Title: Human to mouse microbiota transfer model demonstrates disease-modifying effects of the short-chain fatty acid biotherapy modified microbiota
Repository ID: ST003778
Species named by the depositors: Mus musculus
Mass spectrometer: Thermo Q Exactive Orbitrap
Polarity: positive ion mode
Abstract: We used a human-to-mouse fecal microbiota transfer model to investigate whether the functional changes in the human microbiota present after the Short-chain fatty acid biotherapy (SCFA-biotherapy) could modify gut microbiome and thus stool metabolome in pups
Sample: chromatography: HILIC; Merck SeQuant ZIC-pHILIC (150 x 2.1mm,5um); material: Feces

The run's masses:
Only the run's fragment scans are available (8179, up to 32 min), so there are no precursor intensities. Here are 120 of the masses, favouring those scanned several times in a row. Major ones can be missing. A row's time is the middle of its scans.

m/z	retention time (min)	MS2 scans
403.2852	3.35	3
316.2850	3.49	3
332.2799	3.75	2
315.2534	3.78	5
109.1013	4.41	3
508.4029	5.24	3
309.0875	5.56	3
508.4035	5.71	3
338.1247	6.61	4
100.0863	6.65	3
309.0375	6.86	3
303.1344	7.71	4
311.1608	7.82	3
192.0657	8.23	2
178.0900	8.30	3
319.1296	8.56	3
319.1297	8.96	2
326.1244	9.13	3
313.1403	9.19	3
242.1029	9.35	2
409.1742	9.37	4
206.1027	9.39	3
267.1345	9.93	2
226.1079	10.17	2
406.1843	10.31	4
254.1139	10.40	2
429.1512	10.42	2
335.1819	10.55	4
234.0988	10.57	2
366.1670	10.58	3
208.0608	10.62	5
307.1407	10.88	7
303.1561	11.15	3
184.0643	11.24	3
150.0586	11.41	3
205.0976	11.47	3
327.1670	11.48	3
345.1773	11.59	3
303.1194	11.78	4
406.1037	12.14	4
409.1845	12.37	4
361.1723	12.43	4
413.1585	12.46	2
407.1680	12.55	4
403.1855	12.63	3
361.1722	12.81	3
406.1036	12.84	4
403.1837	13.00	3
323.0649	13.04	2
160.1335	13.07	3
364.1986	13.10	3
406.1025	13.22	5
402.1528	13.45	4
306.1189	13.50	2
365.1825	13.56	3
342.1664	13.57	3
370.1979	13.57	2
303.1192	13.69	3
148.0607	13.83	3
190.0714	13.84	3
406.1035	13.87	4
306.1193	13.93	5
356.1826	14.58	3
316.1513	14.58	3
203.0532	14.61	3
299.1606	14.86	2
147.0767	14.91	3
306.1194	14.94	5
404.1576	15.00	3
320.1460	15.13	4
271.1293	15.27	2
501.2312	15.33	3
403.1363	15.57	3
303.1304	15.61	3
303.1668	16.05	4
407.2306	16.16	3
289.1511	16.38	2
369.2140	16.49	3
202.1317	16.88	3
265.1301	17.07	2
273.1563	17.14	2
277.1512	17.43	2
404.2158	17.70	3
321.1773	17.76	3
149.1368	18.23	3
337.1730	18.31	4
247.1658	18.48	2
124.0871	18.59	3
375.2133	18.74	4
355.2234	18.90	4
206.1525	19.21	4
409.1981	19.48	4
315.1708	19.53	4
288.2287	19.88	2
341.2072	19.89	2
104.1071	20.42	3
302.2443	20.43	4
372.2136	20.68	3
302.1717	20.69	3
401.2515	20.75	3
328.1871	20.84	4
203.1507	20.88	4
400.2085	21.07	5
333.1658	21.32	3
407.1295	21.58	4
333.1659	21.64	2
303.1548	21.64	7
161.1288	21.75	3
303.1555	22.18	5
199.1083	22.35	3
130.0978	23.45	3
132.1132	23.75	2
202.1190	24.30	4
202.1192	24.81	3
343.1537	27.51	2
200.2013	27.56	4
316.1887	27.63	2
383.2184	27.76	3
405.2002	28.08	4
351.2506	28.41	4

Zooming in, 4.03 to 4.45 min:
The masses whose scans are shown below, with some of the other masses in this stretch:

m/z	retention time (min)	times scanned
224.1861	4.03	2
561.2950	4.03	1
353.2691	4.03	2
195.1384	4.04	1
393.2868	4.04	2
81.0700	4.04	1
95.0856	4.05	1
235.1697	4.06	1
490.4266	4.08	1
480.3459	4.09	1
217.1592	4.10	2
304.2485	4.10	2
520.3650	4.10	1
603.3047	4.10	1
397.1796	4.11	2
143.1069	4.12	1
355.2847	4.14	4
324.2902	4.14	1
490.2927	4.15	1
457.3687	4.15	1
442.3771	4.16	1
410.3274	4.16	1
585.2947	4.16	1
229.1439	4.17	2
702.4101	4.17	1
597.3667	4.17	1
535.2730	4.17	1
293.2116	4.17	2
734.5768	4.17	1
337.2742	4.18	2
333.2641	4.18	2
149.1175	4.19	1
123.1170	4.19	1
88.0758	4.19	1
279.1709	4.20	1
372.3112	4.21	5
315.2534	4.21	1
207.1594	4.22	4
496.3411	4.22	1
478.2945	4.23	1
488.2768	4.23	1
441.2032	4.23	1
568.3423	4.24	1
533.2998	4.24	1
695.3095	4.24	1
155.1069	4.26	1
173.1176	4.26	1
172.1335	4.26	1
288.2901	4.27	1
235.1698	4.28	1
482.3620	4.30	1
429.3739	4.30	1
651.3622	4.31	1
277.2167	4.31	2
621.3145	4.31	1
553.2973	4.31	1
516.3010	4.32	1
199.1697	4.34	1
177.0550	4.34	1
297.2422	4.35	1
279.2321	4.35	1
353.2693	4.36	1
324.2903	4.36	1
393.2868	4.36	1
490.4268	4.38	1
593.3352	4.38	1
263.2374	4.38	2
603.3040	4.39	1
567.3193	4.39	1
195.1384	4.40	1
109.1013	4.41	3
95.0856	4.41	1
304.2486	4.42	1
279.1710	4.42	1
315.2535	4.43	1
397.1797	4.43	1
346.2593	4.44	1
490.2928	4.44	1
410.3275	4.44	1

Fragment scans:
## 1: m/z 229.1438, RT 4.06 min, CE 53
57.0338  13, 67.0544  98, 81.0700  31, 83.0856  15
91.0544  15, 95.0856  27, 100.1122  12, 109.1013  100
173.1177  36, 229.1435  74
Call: Likely formula C12H20O4 ([M+H]+, ion C12H21O4+). (p = 0.93).
Peak assignments:
  57.0338 = C3H5O+
  67.0544 = C5H7+
  81.0700 = C6H9+
  83.0856 = C6H11+
  91.0544 = C7H7+
  95.0856 = C7H11+
  109.1013 = C8H13+
  173.1177 = C9H17O3+ (C3H4O lost)
  229.1435 = precursor

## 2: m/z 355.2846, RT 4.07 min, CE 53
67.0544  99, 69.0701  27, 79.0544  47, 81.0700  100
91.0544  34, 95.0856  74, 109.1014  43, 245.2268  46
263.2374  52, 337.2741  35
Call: Likely formula C21H38O4 ([M+H]+, ion C21H39O4+). (p = 0.96).
Peak assignments:
  67.0544 = C5H7+
  69.0701 = C5H9+
  79.0544 = C6H7+
  81.0700 = C6H9+
  91.0544 = C7H7+
  95.0856 = C7H11+
  109.1014 = C8H13+
  245.2268 = C18H29+
  263.2374 = C18H31O+ (C3H8O3 lost)
  337.2741 = C21H37O3+ (H2O lost)

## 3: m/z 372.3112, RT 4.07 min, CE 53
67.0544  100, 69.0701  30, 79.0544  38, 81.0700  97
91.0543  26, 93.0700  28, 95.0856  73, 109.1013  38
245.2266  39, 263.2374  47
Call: Tentatively the lipid MG 18:2 (C21H38O4, [M+NH4]+). (p = 0.51).
Peak assignments:
  67.0544 = C5H7+
  69.0701 = C5H9+
  79.0544 = C6H7+
  81.0700 = C6H9+
  91.0543 = C7H7+
  93.0700 = C7H9+
  95.0856 = C7H11+
  109.1013 = C8H13+
  245.2266 = C18H29+
  263.2374 = C18H31O+

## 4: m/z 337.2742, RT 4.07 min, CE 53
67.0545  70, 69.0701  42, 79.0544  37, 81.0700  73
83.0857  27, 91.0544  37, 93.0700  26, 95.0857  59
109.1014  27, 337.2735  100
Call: By mass alone: 109.1014 C8H13+, 95.0857 C7H11+, 93.0700 C7H9+, 91.0544 C7H7+, 83.0857 C6H11+, 81.0700 C6H9+, 79.0544 C6H7+, 69.0701 C5H9+, 67.0545 C5H7+. Possible markers: 91.0544 (benzyl or tropylium).

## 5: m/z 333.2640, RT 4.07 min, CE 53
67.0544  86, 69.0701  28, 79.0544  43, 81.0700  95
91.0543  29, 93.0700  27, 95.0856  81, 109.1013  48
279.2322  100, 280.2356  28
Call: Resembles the [M+H]+ spectrum of 13,14-dihydro Prostaglandin F1-alpha (CCCCCC(O)CCC1C(O)CC(O)C1CCCCCCC(=O)O, m/z 359.2792); the precursor differs by -C2H2. 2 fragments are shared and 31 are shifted. That gives C18H36O5 ([M+H]+). Reads as C2H2 fewer. The formula is firmer than the structure.
Peak assignments:
  67.0544 = C5H7+
  69.0701 = C5H9+
  79.0544 = C6H7+
  81.0700 = C6H9+
  91.0543 = C7H7+
  93.0700 = C7H9+
  95.0856 = C7H11+
  109.1013 = C8H13+
  279.2322 = C18H31O2+ (3 H2O lost)

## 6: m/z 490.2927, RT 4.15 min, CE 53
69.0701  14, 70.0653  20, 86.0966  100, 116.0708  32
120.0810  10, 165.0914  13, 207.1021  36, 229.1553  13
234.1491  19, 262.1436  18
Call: Likely formula C26H39N3O6 ([M+H]+, ion C26H40N3O6+). (p = 0.80). Likely class: Carboxylic acids and derivatives.
Peak assignments:
  69.0701 = C5H9+
  70.0653 = C4H8N+
  86.0966 = C5H12N+
  116.0708 = C5H10NO2+
  120.0810 = C8H10N+
  165.0914 = C10H13O2+
  207.1021 = C12H15O3+
  229.1553 = C11H21N2O3+
  234.1491 = C14H20NO2+
  262.1436 = C15H20NO3+

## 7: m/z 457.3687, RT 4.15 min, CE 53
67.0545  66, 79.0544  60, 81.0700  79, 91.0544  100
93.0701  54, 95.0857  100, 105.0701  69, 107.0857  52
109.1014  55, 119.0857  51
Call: By mass alone: 119.0857 C9H11+, 109.1014 C8H13+, 107.0857 C8H11+, 105.0701 C8H9+, 95.0857 C7H11+, 93.0701 C7H9+, 91.0544 C7H7+, 81.0700 C6H9+, 79.0544 C6H7+, 67.0545 C5H7+. Possible markers: 91.0544 (benzyl or tropylium).

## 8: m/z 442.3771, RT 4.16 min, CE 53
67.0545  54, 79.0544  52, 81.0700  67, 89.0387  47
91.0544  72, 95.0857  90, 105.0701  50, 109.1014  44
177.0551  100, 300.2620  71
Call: By mass alone: 109.1014 C8H13+, 105.0701 C8H9+, 95.0857 C7H11+, 91.0544 C7H7+, 89.0387 C7H5+, 81.0700 C6H9+, 79.0544 C6H7+, 67.0545 C5H7+. Possible markers: 91.0544 (benzyl or tropylium). The spectrum may be mixed.

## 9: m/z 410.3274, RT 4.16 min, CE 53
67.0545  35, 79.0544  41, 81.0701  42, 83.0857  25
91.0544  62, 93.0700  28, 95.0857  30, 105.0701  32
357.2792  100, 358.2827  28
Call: Best ion formula, uncertain: C24H44NO4+. (p = 0.88) The spectrum may be mixed.
Peak assignments:
  67.0545 = C5H7+
  79.0544 = C6H7+
  81.0701 = C6H9+
  83.0857 = C6H11+
  91.0544 = C7H7+
  93.0700 = C7H9+
  95.0857 = C7H11+
  105.0701 = C8H9+
  357.2792 = C24H37O2+ (2 H2O + NH3 lost)

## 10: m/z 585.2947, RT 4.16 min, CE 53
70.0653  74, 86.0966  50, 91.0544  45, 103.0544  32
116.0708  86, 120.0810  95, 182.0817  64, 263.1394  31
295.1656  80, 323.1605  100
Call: Likely formula C30H40N4O8 ([M+H]+, ion C30H41N4O8+). (p = 0.71).
Peak assignments:
  70.0653 = C4H8N+
  86.0966 = C5H12N+
  91.0544 = C7H7+
  103.0544 = C8H7+
  116.0708 = C5H10NO2+
  120.0810 = C8H10N+
  182.0817 = C9H12NO3+
  263.1394 = C14H19N2O3+
  295.1656 = C15H23N2O4+
  323.1605 = C16H23N2O5+

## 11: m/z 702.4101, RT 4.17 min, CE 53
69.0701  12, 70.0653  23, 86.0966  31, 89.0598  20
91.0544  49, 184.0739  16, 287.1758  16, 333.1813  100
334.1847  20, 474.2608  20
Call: By mass alone: 91.0544 C7H7+, 89.0598 C4H9O2+, 86.0966 C5H12N+, 70.0653 C4H8N+, 69.0701 C5H9+. Possible markers: 91.0544 (benzyl or tropylium), 89.0598 (polyethylene glycol unit), 70.0653 (proline immonium).

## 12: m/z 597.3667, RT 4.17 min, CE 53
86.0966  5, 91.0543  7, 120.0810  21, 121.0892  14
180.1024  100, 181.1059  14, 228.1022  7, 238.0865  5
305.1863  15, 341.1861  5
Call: Best ion formula, uncertain: C33H49N4O6+. (p = 0.62).
Peak assignments:
  86.0966 = C5H12N+
  91.0543 = C7H7+
  120.0810 = C8H10N+
  121.0892 = C8H11N+•
  180.1024 = C10H14NO2+
  228.1022 = C14H14NO2+
  238.0865 = C15H12NO2+
  305.1863 = C17H25N2O3+
  341.1861 = C20H25N2O3+

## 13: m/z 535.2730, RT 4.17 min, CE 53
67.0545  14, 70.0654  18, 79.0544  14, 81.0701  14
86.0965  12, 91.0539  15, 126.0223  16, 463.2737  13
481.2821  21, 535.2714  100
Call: Best ion formula, uncertain: C21H39N6O10+. This spectrum alone may not be enough to confirm it. (p = 0.60).
Peak assignments:
  67.0545 = C5H7+
  70.0654 = C4H8N+
  79.0544 = C6H7+
  81.0701 = C6H9+
  86.0965 = C5H12N+
  91.0539 = C7H7+
  535.2714 = precursor

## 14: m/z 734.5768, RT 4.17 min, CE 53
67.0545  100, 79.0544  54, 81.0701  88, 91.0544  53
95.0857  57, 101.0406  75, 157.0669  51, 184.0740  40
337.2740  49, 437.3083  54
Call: By mass alone: 95.0857 C7H11+, 91.0544 C7H7+, 81.0701 C6H9+, 79.0544 C6H7+, 67.0545 C5H7+. Possible markers: 91.0544 (benzyl or tropylium).

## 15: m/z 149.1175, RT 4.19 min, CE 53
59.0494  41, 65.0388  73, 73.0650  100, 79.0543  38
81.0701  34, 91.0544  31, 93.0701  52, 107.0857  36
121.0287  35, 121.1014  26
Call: Likely formula C7H16O3 ([M+H]+, ion C7H17O3+). (p = 0.88) The spectrum may be mixed.
Peak assignments:
  59.0494 = C3H7O+ (C4H10O2 lost)
  65.0388 = C5H5+
  73.0650 = C4H9O+ (C3H8O2 lost)
  79.0543 = C6H7+
  81.0701 = C6H9+

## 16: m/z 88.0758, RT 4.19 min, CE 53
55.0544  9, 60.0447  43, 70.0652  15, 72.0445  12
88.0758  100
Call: Likely formula C4H9NO ([M+H]+, ion C4H10NO+). (p = 0.81).
Peak assignments:
  60.0447 = C2H6NO+ (C2H4 lost)
  70.0652 = C4H8N+ (H2O lost)
  72.0445 = C3H6NO+ (CH4 lost)
  88.0758 = precursor
Structure candidates for C4H9NO [M+H]+, most likely first:
  butanal oxime, CCCC=NO: 0.28
  Butyramide, CCCC(N)=O: 0.07
  [(2S,3S)-3-methylaziridin-2-yl]methanol, CC1NC1CO (in silico): 0.03
  not listed: 0.62

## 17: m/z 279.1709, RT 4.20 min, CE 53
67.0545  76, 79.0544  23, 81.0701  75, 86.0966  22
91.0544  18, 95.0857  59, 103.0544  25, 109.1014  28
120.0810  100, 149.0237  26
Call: Tentative formulas, best first: C15H23N2O3+, score 0.82. The first would be C15H22N2O3 as [M+H]+. If C15H23N2O3+: fragments: 149.0237 C8H5O3+, 120.0810 C8H10N+, 109.1014 C8H13+, 103.0544 C8H7+, 95.0857 C7H11+, 91.0544 C7H7+, 86.0966 C5H12N+, 81.0701 C6H9+, 79.0544 C6H7+, 67.0545 C5H7+. The spectrum may be mixed.

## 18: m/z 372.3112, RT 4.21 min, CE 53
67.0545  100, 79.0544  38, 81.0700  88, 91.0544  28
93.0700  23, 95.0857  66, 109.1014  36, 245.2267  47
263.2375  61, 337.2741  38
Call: Tentatively the lipid MG 18:2 (C21H38O4, [M+NH4]+). (p = 0.51).
Peak assignments:
  67.0545 = C5H7+
  79.0544 = C6H7+
  81.0700 = C6H9+
  91.0544 = C7H7+
  93.0700 = C7H9+
  95.0857 = C7H11+
  109.1014 = C8H13+
  245.2267 = C18H29+
  263.2375 = C18H31O+
  337.2741 = C21H37O3+ (H2O + NH3 lost)

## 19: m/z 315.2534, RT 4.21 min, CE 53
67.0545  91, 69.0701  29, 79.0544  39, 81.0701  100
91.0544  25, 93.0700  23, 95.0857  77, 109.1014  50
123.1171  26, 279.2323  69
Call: Appears at about the same time as scan 5, and the two masses fit one molecule, C18H36O5, as [M+H]+ there and [M+H-H2O]+ here. Without that clue: Tentatively the lipid FA 18:1;O2 (C18H34O4, [M+H]+). (p = 0.53).
Peak assignments:
  67.0545 = C5H7+
  69.0701 = C5H9+
  79.0544 = C6H7+
  81.0701 = C6H9+
  91.0544 = C7H7+
  93.0700 = C7H9+
  95.0857 = C7H11+
  109.1014 = C8H13+
  123.1171 = C9H15+
  279.2323 = C18H31O2+ (2 H2O lost)

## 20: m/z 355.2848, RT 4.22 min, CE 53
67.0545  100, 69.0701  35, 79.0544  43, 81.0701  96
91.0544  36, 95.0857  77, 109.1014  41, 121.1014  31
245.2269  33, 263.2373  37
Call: The ion is C21H39O4+. (p = 1.00).
Peak assignments:
  67.0545 = C5H7+
  69.0701 = C5H9+
  79.0544 = C6H7+
  81.0701 = C6H9+
  91.0544 = C7H7+
  95.0857 = C7H11+
  109.1014 = C8H13+
  121.1014 = C9H13+
  245.2269 = C18H29+
  263.2373 = C18H31O+ (C3H8O3 lost)

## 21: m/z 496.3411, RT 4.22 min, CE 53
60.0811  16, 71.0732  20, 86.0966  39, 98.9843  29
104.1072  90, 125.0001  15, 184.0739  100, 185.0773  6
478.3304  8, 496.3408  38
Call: Fragments are those of a lysophosphatidylcholine. Mass fits LPC 16:0, C24H50NO7P, as [M+H]+.
Peak assignments:
  60.0811 = C3H10N+
  86.0966 = C5H12N+
  98.9843 = H4O4P+
  104.1072 = C5H14NO+
  125.0001 = C2H6O4P+
  184.0739 = C5H15NO4P+
  478.3304 = C24H49NO6P+ (H2O lost)
  496.3408 = precursor

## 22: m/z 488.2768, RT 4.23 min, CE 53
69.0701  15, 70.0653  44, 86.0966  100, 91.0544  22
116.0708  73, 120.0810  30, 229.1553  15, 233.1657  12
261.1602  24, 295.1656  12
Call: Tentative formulas, best first: C26H38N3O6+, score 0.47. By mass alone: 120.0810 C8H10N+, 116.0708 C5H10NO2+, 91.0544 C7H7+, 86.0966 C5H12N+, 70.0653 C4H8N+, 69.0701 C5H9+. Possible markers: 120.0810 (phenylalanine immonium), 91.0544 (benzyl or tropylium), 86.0966 (leucine or isoleucine immonium).

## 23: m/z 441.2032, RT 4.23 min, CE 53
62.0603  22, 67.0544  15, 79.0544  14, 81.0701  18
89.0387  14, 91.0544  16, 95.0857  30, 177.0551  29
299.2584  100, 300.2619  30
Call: By mass alone: 95.0857 C7H11+, 91.0544 C7H7+, 89.0387 C7H5+, 81.0701 C6H9+, 79.0544 C6H7+, 67.0544 C5H7+, 62.0603 C2H8NO+. Possible markers: 91.0544 (benzyl or tropylium). The spectrum may be mixed.

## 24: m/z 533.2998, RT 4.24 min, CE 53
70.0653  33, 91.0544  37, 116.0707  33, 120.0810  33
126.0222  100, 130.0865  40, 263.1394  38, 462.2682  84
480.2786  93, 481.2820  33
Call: By mass alone: 130.0865 C6H12NO2+, 120.0810 C8H10N+, 116.0707 C5H10NO2+, 91.0544 C7H7+, 70.0653 C4H8N+. Possible markers: 120.0810 (phenylalanine immonium), 91.0544 (benzyl or tropylium), 70.0653 (proline immonium). The spectrum may be mixed.

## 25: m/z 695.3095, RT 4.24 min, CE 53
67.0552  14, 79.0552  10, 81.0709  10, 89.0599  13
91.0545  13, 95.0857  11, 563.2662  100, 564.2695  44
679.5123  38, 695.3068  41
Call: Neutral losses: C5H8O4 to 563.2662. By mass alone: 95.0857 C7H11+, 91.0545 C7H7+, 89.0599 C4H9O2+.

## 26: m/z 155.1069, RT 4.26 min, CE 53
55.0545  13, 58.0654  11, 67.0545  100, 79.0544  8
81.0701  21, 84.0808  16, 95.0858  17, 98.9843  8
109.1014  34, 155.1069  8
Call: Neutral losses: CH2O2 to 109.1014, C2H4O2 to 95.0858. By mass alone: 109.1014 C8H13+, 95.0858 C7H11+, 84.0808 C5H10N+, 81.0701 C6H9+, 79.0544 C6H7+, 67.0545 C5H7+, 55.0545 C4H7+. Possible markers: 84.0808 (lysine or pipecolate immonium).

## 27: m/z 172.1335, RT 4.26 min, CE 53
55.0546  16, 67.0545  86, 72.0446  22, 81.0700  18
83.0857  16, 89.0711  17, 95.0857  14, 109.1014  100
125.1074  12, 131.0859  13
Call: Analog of FA 9:2; mass difference +17.0265, +H3N. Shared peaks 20, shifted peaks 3. Ion formula C9H18NO2+. The formula is firmer than the structure.
Peak assignments:
  55.0546 = C4H7+
  67.0545 = C5H7+
  81.0700 = C6H9+ (C3H9NO2 lost)
  83.0857 = C6H11+ (C3H7NO2 lost)
  95.0857 = C7H11+ (C2H7NO2 lost)
  109.1014 = C8H13+ (CH5NO2 lost)

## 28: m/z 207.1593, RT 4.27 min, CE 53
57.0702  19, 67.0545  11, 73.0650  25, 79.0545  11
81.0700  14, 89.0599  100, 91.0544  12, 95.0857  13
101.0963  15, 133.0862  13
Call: [M+H]+ of C10H22O4; best candidate, uncertain: Triethylene glycol monobutyl ether, CCCCOCCOCCOCCO. (p = 0.65). Likely class: Organooxygen compounds.
Peak assignments:
  57.0702 = C4H9+
  67.0545 = C5H7+
  73.0650 = C4H9O+
  79.0545 = C6H7+
  81.0700 = C6H9+
  89.0599 = C4H9O2+
  91.0544 = C7H7+
  95.0857 = C7H11+
  101.0963 = C6H13O+
  133.0862 = C6H13O3+ (C4H10O lost)
Structure candidates for C10H22O4 [M+H]+, most likely first:
  Triethylene glycol monobutyl ether, CCCCOCCOCCOCCO: 0.65
  not listed: 0.35

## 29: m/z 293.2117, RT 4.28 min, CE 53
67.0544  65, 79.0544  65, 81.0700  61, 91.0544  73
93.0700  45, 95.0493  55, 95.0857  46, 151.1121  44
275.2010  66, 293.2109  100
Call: The ion is C18H29O3+. (p = 0.99).
Peak assignments:
  67.0544 = C5H7+
  79.0544 = C6H7+
  81.0700 = C6H9+
  91.0544 = C7H7+
  93.0700 = C7H9+
  95.0493 = C6H7O+
  95.0857 = C7H11+
  151.1121 = C10H15O+
  275.2010 = C18H27O2+ (H2O lost)
  293.2109 = precursor

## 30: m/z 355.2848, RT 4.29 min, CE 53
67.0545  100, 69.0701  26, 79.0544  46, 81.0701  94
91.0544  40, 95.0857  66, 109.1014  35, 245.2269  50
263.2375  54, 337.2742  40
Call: Likely formula C21H38O4 ([M+H]+, ion C21H39O4+). (p = 0.96).
Peak assignments:
  67.0545 = C5H7+
  69.0701 = C5H9+
  79.0544 = C6H7+
  81.0701 = C6H9+
  91.0544 = C7H7+
  95.0857 = C7H11+
  109.1014 = C8H13+
  245.2269 = C18H29+
  263.2375 = C18H31O+ (C3H8O3 lost)
  337.2742 = C21H37O3+ (H2O lost)

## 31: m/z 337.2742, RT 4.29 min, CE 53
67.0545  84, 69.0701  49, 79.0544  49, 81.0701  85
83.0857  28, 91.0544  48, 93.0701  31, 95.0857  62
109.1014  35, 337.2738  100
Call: By mass alone: 109.1014 C8H13+, 95.0857 C7H11+, 93.0701 C7H9+, 91.0544 C7H7+, 83.0857 C6H11+, 81.0701 C6H9+, 79.0544 C6H7+, 69.0701 C5H9+, 67.0545 C5H7+. Possible markers: 91.0544 (benzyl or tropylium).

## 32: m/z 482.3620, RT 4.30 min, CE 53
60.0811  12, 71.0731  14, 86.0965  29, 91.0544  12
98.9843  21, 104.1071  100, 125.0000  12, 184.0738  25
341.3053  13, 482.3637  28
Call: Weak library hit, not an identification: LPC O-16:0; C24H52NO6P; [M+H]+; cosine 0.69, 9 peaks. Tentative formulas, best first: C24H53NO6P+, score 0.64. The first would be C24H52NO6P as [M+H]+. If C24H53NO6P+: assigned ions: 341.3053 C21H41O3+, 184.0738 C5H15NO4P+, 125.0000 C2H6O4P+, 104.1071 C5H14NO+, 98.9843 H4O4P+, 91.0544 C7H7+, 86.0965 C5H12N+, 60.0811 C3H10N+.

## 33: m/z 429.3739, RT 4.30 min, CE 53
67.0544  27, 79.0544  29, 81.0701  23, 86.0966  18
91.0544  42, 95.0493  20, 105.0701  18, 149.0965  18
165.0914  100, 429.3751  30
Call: By mass alone: 165.0914 C10H13O2+, 149.0965 C10H13O+, 105.0701 C8H9+, 95.0493 C6H7O+, 91.0544 C7H7+, 86.0966 C5H12N+, 81.0701 C6H9+, 79.0544 C6H7+, 67.0544 C5H7+. Possible markers: 91.0544 (benzyl or tropylium), 86.0966 (leucine or isoleucine immonium).

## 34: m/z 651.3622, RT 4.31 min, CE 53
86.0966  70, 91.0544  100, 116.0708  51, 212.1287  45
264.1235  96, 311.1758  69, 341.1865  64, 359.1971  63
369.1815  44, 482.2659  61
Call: Best ion formula, uncertain: C32H51N4O10+. (p = 0.64).
Peak assignments:
  86.0966 = C5H12N+
  91.0544 = C7H7+
  116.0708 = C5H10NO2+
  212.1287 = C11H18NO3+
  264.1235 = C14H18NO4+
  311.1758 = C19H23N2O2+
  341.1865 = C20H25N2O3+
  359.1971 = C20H27N2O4+
  369.1815 = C21H25N2O4+
  482.2659 = C29H38O6+•

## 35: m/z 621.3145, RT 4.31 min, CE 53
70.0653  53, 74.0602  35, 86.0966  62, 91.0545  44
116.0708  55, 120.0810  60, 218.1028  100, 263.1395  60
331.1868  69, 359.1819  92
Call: Likely formula C30H44N4O10 ([M+H]+, ion C30H45N4O10+). (p = 0.74).
Peak assignments:
  70.0653 = C4H8N+
  74.0602 = C3H8NO+
  86.0966 = C5H12N+
  91.0545 = C7H7+
  116.0708 = C5H10NO2+
  120.0810 = C8H10N+
  218.1028 = C9H16NO5+
  263.1395 = C14H19N2O3+
  331.1868 = C15H27N2O6+
  359.1819 = C16H27N2O7+

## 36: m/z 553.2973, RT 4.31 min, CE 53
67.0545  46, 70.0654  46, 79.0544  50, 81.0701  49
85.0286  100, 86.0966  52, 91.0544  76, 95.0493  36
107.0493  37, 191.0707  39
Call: By mass alone: 107.0493 C7H7O+, 95.0493 C6H7O+, 91.0544 C7H7+, 86.0966 C5H12N+, 85.0286 C4H5O2+, 81.0701 C6H9+, 79.0544 C6H7+, 70.0654 C4H8N+, 67.0545 C5H7+. Possible markers: 91.0544 (benzyl or tropylium), 70.0654 (proline immonium).

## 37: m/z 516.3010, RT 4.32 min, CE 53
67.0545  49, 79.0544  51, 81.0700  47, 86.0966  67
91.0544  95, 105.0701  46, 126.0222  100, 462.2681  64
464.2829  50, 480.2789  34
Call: Likely formula C26H45NO7S ([M+H]+, ion C26H46NO7S+). (p = 0.90).
Peak assignments:
  67.0545 = C5H7+
  79.0544 = C6H7+
  81.0700 = C6H9+
  86.0966 = C5H12N+
  91.0544 = C7H7+
  105.0701 = C8H9+
  126.0222 = C2H8NO3S+
  462.2681 = C26H40NO4S+ (3 H2O lost)
  480.2789 = C26H42NO5S+ (2 H2O lost)
Structure candidates for C26H45NO7S [M+H]+, most likely first:
  CC(CCC(=O)NCCS(=O)(=O)O)C1CCC2C3(O)CCC4CC(O)CCC4(C)C3CC(O)C12C: 0.08
  taurohyocholic acid, CC(CCC(=O)NCCS(=O)(=O)O)C1CCC2C3C(O)C(O)C4CC(O)CCC4(C)C3CCC12C: 0.03
  not listed: 0.89

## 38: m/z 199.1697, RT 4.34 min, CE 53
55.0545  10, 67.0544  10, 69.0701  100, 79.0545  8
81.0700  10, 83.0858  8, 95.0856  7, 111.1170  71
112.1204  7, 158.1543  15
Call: Likely formula C12H22O2 ([M+H]+, ion C12H23O2+). (p = 0.85).
Peak assignments:
  55.0545 = C4H7+
  67.0544 = C5H7+
  69.0701 = C5H9+
  79.0545 = C6H7+
  81.0700 = C6H9+
  83.0858 = C6H11+
  95.0856 = C7H11+
  111.1170 = C8H15+ (C4H8O2 lost)

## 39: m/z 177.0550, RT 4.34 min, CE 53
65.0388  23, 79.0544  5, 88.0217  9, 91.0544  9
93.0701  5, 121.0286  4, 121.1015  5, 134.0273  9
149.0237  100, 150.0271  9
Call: The ion is C10H9O3+. (p = 0.99).
Peak assignments:
  65.0388 = C5H5+
  79.0544 = C6H7+ (C4H2O3 lost)
  91.0544 = C7H7+ (C3H2O3 lost)
  93.0701 = C7H9+ (C3O3 lost)
  121.0286 = C7H5O2+ (C3H4O lost)
  149.0237 = C8H5O3+ (C2H4 lost)

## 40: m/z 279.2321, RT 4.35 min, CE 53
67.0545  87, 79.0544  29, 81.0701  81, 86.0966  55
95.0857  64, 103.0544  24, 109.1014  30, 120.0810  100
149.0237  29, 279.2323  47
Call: By mass alone: 109.1014 C8H13+, 95.0857 C7H11+, 86.0966 C5H12N+, 81.0701 C6H9+, 79.0544 C6H7+, 67.0545 C5H7+. Possible markers: 86.0966 (leucine or isoleucine immonium).

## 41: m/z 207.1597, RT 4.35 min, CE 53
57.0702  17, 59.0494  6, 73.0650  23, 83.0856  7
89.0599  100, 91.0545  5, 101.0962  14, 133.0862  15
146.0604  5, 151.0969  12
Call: [M+H]+ of C10H22O4; best candidate, uncertain: Triethylene glycol monobutyl ether, CCCCOCCOCCOCCO. (p = 0.69).
Peak assignments:
  57.0702 = C4H9+
  59.0494 = C3H7O+
  73.0650 = C4H9O+
  83.0856 = C6H11+
  89.0599 = C4H9O2+
  91.0545 = C7H7+
  101.0962 = C6H13O+
  133.0862 = C6H13O3+ (C4H10O lost)
  151.0969 = C6H15O4+ (C4H8 lost)
Structure candidates for C10H22O4 [M+H]+, most likely first:
  Triethylene glycol monobutyl ether, CCCCOCCOCCOCCO: 0.69
  not listed: 0.31

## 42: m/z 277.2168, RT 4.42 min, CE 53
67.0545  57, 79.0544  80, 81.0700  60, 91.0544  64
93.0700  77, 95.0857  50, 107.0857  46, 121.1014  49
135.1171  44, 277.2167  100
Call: The ion is C18H29O2+. (p = 1.00).
Peak assignments:
  67.0545 = C5H7+
  79.0544 = C6H7+
  81.0700 = C6H9+
  91.0544 = C7H7+
  93.0700 = C7H9+
  95.0857 = C7H11+
  107.0857 = C8H11+
  121.1014 = C9H13+
  135.1171 = C10H15+
  277.2167 = precursor

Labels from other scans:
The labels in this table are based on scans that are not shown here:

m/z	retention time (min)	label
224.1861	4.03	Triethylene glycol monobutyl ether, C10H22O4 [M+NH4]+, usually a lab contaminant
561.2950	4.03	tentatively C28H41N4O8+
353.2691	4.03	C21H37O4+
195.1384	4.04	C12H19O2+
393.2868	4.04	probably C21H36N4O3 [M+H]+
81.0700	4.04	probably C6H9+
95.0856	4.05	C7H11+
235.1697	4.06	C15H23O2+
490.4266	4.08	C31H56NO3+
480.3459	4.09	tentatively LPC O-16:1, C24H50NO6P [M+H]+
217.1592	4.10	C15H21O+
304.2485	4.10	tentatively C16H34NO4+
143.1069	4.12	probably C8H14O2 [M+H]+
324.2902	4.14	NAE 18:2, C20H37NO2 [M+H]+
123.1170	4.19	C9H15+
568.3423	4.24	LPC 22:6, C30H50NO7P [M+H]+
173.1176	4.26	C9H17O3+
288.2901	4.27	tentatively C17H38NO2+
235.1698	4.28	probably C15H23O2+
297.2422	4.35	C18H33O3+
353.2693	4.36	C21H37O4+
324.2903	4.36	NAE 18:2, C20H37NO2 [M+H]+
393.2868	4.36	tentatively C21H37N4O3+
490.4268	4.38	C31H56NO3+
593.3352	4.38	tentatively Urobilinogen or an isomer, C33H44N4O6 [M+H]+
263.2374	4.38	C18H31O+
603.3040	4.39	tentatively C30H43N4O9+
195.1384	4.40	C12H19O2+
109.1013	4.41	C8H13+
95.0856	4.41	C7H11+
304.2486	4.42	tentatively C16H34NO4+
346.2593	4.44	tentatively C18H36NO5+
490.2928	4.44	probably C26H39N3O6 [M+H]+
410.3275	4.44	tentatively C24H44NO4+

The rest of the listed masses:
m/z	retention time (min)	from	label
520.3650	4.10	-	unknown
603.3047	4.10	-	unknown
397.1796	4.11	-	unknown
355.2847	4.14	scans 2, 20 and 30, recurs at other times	probably C21H38O4 [M+H]+ (perhaps background, or a peak's tail)
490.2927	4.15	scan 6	probably C26H39N3O6 [M+H]+
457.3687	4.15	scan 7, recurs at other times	unknown (perhaps background, or a peak's tail)
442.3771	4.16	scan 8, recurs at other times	unknown (perhaps background, or a peak's tail)
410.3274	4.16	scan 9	tentatively C24H44NO4+ (the spectrum may be mixed)
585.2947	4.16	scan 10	probably C30H40N4O8 [M+H]+
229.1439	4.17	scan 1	probably C12H20O4 [M+H]+
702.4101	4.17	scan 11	unknown
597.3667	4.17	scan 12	tentatively C33H49N4O6+
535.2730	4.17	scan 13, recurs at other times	tentatively C21H39N6O10+ (perhaps background, or a peak's tail)
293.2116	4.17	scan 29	C18H29O3+
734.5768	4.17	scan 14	unknown
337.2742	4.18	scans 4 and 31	unknown
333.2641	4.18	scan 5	probably C18H36O5 [M+H]+
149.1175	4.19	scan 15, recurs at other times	probably C7H16O3 [M+H]+ (the spectrum may be mixed) (perhaps background, or a peak's tail)
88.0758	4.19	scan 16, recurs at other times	probably C4H9NO [M+H]+ (perhaps background, or a peak's tail)
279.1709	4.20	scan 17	unknown
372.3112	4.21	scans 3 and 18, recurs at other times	tentatively MG 18:2, C21H38O4 [M+NH4]+ (perhaps background, or a peak's tail)
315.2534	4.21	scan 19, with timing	tentatively FA 18:1;O2, C18H34O4 [M+H]+, though it may just be [M+H-H2O]+ of the molecule that gives 333.2641 (C18H36O5)
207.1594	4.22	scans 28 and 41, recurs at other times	tentatively Triethylene glycol monobutyl ether, C10H22O4 [M+H]+, usually a lab contaminant (perhaps background, or a peak's tail)
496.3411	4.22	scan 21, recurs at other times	LPC 16:0, C24H50NO7P [M+H]+ (perhaps background, or a peak's tail)
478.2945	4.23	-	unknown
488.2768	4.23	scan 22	unknown
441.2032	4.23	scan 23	unknown
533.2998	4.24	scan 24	unknown
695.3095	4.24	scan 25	unknown
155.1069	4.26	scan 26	unknown
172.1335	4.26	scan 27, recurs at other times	C9H18NO2+ (perhaps background, or a peak's tail)
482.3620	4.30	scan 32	unknown
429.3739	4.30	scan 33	unknown
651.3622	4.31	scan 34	tentatively C32H51N4O10+
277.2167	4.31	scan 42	C18H29O2+
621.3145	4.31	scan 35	probably C30H44N4O10 [M+H]+
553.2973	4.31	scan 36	unknown
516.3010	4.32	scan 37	probably C26H45NO7S [M+H]+
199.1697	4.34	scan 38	probably C12H22O2 [M+H]+
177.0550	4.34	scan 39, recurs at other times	C10H9O3+ (perhaps background, or a peak's tail)
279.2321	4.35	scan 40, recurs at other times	unknown (perhaps background, or a peak's tail)
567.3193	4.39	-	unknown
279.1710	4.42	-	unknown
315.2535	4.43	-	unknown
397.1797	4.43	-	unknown